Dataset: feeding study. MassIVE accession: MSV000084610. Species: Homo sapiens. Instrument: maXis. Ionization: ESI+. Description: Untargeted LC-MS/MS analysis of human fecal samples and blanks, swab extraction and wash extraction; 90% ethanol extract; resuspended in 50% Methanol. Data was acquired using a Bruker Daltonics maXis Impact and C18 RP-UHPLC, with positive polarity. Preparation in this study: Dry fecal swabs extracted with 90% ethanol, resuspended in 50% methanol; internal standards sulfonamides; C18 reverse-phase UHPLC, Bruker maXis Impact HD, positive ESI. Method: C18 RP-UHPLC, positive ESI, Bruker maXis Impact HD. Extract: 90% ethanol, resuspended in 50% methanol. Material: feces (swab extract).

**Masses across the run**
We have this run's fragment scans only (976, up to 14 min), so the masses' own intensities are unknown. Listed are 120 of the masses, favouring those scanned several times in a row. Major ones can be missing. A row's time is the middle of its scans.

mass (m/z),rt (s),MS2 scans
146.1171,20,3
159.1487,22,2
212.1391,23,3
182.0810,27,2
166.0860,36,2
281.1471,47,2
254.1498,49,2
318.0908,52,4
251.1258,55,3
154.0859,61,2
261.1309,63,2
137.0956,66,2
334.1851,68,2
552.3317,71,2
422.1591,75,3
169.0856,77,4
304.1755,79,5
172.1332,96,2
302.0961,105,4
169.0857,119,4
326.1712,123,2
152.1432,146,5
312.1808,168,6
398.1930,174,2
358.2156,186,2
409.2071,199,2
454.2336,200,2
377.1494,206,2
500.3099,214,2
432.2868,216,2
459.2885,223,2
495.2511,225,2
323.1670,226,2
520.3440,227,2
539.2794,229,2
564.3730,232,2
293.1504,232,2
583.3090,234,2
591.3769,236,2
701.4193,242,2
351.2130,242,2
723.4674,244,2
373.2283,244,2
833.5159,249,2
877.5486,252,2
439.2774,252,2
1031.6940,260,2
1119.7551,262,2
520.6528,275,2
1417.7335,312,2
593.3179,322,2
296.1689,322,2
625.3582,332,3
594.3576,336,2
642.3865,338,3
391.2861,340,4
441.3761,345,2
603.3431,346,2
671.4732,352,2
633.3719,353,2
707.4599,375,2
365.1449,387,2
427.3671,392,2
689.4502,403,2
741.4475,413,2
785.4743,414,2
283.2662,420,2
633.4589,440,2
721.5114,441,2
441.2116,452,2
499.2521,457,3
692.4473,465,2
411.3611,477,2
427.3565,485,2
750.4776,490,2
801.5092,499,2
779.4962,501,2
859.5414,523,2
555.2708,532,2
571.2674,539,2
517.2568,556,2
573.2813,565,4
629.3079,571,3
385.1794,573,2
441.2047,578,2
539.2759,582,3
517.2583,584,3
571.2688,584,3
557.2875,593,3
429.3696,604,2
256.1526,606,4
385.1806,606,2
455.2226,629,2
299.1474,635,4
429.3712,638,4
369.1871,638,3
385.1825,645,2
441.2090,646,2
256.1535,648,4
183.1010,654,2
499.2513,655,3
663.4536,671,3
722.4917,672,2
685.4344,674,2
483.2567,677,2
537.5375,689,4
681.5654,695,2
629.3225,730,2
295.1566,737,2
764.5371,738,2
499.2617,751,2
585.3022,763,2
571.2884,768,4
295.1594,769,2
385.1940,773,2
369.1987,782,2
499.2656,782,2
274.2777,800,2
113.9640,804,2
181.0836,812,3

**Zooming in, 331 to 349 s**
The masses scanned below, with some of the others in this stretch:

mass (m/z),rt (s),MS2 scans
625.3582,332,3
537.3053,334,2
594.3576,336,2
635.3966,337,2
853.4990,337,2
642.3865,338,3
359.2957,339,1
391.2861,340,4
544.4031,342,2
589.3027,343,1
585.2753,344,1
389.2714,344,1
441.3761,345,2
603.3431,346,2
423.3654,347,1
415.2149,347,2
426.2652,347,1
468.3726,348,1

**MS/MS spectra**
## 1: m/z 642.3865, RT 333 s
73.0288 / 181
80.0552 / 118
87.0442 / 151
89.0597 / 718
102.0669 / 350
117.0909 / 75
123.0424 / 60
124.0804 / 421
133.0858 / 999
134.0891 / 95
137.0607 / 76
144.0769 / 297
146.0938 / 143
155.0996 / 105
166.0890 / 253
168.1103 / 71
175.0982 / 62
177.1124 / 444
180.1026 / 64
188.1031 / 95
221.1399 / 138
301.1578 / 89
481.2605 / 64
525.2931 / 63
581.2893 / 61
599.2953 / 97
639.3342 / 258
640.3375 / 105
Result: Fragments with one fitting formula: 89.0597 C4H9O2+, 87.0442 C4H7O2+, 73.0288 C3H5O2+. Often a marker: 89.0597 (polyethylene glycol unit); isomers are possible.

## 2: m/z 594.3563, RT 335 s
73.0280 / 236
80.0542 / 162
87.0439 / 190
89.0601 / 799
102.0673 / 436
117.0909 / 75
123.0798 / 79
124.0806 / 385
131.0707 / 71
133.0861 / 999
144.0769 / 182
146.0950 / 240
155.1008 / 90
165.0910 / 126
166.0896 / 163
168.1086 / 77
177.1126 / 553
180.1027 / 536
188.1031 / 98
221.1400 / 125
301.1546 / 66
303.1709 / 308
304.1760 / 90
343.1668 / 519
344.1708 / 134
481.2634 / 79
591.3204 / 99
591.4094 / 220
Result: Fragments with one fitting formula: 133.0861 C6H13O3+, 131.0707 C6H11O3+, 89.0601 C4H9O2+, 87.0439 C4H7O2+, 73.0280 C3H5O2+. Often a marker: 133.0861 (polyethylene glycol unit), 89.0601 (polyethylene glycol unit); isomers are possible.

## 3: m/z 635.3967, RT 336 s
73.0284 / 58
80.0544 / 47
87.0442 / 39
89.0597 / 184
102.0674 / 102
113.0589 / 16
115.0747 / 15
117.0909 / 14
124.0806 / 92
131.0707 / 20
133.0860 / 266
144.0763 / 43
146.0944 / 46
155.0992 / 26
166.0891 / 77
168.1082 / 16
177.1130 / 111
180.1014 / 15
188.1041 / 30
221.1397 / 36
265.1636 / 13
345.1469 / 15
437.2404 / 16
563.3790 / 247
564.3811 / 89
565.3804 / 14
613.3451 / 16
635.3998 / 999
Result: Fragments with one fitting formula: 131.0707 C6H11O3+, 89.0597 C4H9O2+, 87.0442 C4H7O2+, 73.0284 C3H5O2+. Often a marker: 89.0597 (polyethylene glycol unit); isomers are possible.

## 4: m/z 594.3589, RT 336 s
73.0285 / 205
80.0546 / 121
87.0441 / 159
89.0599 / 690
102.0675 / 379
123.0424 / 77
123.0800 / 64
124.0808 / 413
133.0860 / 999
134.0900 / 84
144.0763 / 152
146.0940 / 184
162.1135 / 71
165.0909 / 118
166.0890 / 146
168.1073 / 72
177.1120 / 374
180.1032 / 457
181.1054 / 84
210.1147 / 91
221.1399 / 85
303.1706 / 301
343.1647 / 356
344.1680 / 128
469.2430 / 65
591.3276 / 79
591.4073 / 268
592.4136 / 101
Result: Fragments with one fitting formula: 89.0599 C4H9O2+, 87.0441 C4H7O2+, 73.0285 C3H5O2+. Often a marker: 89.0599 (polyethylene glycol unit); isomers are possible.

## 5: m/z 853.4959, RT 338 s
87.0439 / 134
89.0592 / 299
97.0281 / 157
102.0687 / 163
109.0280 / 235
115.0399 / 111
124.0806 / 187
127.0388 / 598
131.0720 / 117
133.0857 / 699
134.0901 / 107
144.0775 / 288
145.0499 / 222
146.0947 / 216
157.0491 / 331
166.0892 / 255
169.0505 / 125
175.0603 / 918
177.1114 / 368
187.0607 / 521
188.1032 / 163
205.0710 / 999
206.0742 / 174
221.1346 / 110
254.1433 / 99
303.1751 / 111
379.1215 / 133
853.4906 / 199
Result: Likely formula C45H72O15 ([M+H]+, ion C45H73O15+).

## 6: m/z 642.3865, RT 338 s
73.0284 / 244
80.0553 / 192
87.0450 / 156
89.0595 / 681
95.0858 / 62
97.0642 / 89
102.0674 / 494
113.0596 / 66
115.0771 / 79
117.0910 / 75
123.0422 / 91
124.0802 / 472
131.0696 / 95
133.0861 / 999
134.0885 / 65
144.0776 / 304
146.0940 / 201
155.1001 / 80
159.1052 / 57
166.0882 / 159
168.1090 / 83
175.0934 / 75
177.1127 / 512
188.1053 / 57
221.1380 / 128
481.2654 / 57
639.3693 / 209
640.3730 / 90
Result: Fragments with one fitting formula: 95.0858 C7H11+, 89.0595 C4H9O2+, 87.0450 C4H7O2+, 73.0284 C3H5O2+. Often a marker: 89.0595 (polyethylene glycol unit); isomers are possible.

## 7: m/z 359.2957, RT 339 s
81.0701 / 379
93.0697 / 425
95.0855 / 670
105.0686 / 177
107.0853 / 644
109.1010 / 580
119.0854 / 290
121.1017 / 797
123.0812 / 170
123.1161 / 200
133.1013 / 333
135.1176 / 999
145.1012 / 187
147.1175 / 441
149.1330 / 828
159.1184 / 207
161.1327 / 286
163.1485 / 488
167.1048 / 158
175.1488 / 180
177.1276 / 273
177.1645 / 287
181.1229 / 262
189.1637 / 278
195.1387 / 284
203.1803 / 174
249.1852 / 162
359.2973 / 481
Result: Putatively Lithocholic acid (C24H40O3, [M+H-H2O]+): CC(CCC(=O)O)C1CCC2C3CCC4CC(O)CCC4(C)C3CCC12C. Belongs to Steroids and steroid derivatives.

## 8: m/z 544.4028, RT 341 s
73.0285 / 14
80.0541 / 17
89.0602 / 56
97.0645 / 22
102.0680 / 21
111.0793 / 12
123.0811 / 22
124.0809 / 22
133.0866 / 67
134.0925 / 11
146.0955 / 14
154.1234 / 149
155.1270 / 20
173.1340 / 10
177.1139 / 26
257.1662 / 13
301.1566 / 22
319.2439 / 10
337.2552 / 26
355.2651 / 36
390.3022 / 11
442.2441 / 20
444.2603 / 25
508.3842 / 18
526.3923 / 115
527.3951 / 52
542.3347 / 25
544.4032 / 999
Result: Best ion formula, uncertain: C26H58NO10+. This spectrum alone may not be enough to confirm it.

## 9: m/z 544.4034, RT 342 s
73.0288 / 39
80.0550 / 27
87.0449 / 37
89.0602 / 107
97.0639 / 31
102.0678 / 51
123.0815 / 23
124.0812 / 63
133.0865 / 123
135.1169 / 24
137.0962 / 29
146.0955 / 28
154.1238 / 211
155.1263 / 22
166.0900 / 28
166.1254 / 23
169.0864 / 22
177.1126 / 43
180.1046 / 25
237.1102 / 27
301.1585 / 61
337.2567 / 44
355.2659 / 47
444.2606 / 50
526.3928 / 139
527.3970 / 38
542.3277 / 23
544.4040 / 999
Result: Best ion formula, uncertain: C26H58NO10+. This spectrum alone may not be enough to confirm it.

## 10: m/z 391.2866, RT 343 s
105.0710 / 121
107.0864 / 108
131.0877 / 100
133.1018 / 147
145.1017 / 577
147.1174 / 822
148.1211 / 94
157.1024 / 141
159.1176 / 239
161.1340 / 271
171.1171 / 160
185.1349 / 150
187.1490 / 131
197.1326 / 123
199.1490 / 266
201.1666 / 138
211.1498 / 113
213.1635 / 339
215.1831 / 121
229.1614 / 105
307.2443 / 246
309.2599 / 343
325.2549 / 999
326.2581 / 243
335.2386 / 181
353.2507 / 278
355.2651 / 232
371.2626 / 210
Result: The ion is C24H39O4+. A better scan would help confirm this.

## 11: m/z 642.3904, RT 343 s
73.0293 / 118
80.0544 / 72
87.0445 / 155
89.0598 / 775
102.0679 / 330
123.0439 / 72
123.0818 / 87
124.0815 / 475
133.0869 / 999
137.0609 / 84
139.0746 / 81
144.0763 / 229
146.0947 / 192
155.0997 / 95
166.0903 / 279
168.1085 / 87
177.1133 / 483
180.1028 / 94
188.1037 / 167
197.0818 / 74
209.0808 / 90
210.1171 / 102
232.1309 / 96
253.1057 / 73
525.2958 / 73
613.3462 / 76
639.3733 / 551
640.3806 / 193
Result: Fragments with one fitting formula: 89.0598 C4H9O2+, 87.0445 C4H7O2+, 73.0293 C3H5O2+. Often a marker: 89.0598 (polyethylene glycol unit); isomers are possible.

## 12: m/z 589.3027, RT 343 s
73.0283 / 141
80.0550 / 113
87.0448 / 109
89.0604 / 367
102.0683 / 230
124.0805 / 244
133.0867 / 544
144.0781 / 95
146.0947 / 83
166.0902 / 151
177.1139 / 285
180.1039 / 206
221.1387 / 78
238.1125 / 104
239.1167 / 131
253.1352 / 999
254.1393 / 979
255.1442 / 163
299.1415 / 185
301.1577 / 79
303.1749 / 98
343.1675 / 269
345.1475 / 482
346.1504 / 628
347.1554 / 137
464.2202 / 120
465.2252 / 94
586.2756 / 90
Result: Likely formula C33H40N4O6 ([M+H]+, ion C33H41N4O6+). A better scan would help confirm this.
Chance of each structure for C33H40N4O6 [M+H]+:
  C=CC1=C(C)C(Cc2[nH]c(Cc3[nH]c(CC4NC(=O)C(C)=C4C=C)c(C)c3CCC(=O)O)c(CCC(=O)O)c2C)NC1=O (0.29)
  not listed (0.71)

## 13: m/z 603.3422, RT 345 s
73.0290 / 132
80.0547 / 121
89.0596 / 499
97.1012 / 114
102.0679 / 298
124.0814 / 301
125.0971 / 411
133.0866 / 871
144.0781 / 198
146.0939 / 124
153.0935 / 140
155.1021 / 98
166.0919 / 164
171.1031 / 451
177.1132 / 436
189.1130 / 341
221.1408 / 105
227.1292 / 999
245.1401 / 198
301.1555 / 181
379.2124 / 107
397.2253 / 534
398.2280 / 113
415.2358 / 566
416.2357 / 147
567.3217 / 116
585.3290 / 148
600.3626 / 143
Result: Precursor loses H2O to 585.3290, 2 H2O to 567.3217. Fragments with one fitting formula: 97.1012 C7H13+, 89.0596 C4H9O2+, 73.0290 C3H5O2+. Often a marker: 89.0596 (polyethylene glycol unit); isomers are possible.

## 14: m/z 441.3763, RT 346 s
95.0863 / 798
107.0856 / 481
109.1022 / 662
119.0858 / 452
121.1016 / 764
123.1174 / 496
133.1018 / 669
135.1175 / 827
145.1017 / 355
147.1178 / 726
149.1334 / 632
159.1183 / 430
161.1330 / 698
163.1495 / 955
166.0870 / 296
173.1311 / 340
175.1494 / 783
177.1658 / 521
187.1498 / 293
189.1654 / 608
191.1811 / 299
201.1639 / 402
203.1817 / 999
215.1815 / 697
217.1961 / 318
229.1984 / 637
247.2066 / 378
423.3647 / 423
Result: Precursor loses H2O to 423.3647. Fragments with one fitting formula: 161.1330 C12H17+, 135.1175 C10H15+, 133.1018 C10H13+, 121.1016 C9H13+, 95.0863 C7H11+.

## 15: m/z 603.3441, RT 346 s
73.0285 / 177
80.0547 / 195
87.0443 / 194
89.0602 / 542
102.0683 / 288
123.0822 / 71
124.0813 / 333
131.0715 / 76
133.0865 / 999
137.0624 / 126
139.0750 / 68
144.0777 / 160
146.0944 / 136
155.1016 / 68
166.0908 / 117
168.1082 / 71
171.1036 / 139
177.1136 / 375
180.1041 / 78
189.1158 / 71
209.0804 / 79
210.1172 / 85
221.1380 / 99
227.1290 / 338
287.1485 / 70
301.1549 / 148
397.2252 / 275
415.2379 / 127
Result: Fragments with one fitting formula: 89.0602 C4H9O2+, 87.0443 C4H7O2+, 73.0285 C3H5O2+. Often a marker: 89.0602 (polyethylene glycol unit); isomers are possible.

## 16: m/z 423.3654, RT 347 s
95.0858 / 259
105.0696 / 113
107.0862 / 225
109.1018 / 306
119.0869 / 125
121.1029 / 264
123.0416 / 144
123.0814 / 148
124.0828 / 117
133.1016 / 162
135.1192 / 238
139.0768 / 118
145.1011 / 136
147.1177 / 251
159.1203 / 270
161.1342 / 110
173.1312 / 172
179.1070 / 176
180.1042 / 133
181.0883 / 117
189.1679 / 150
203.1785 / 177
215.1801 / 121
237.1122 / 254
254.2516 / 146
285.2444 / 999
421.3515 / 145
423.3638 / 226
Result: Fragments with one fitting formula: 145.1011 C11H13+, 133.1016 C10H13+, 109.1018 C8H13+, 107.0862 C8H11+, 95.0858 C7H11+.

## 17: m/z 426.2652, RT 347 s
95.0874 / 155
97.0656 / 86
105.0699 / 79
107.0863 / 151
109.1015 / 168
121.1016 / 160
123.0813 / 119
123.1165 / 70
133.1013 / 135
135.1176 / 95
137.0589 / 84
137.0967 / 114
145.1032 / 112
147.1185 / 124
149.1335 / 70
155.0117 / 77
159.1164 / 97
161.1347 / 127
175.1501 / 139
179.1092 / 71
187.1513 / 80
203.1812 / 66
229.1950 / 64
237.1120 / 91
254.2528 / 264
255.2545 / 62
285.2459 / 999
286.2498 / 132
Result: Ranked ion formulas (unconfirmed): C23H40NO4S+, score 0.22. Precursor loses C2H8NO4P to 285.2459. Fragments with one fitting formula: 137.0967 C9H13O+, 133.1013 C10H13+, 121.1016 C9H13+, 109.1015 C8H13+, 107.0863 C8H11+.

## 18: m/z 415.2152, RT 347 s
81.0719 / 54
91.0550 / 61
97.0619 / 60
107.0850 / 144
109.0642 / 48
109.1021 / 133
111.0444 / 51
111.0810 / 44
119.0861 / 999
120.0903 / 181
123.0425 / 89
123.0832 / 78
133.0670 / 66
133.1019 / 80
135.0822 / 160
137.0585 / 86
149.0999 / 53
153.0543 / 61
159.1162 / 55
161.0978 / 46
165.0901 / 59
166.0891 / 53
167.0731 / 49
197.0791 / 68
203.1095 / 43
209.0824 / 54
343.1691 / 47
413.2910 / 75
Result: Fragments with one fitting formula: 133.1019 C10H13+, 119.0861 C9H11+, 109.1021 C8H13+, 107.0850 C8H11+, 91.0550 C7H7+.

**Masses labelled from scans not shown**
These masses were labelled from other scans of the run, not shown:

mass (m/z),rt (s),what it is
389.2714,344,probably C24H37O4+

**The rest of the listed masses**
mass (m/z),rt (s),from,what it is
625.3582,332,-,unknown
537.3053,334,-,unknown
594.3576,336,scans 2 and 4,unknown
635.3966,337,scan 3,unknown
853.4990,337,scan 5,probably C45H72O15 [M+H]+
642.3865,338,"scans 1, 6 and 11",unknown
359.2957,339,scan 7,"putatively Lithocholic acid, C24H40O3 [M+H-H2O]+"
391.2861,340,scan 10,probably C24H39O4+
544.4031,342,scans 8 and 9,tentatively C26H58NO10+
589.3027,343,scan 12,probably C33H40N4O6 [M+H]+
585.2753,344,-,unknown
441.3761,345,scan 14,unknown
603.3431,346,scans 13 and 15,unknown
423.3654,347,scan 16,unknown
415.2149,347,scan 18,unknown
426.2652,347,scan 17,unknown
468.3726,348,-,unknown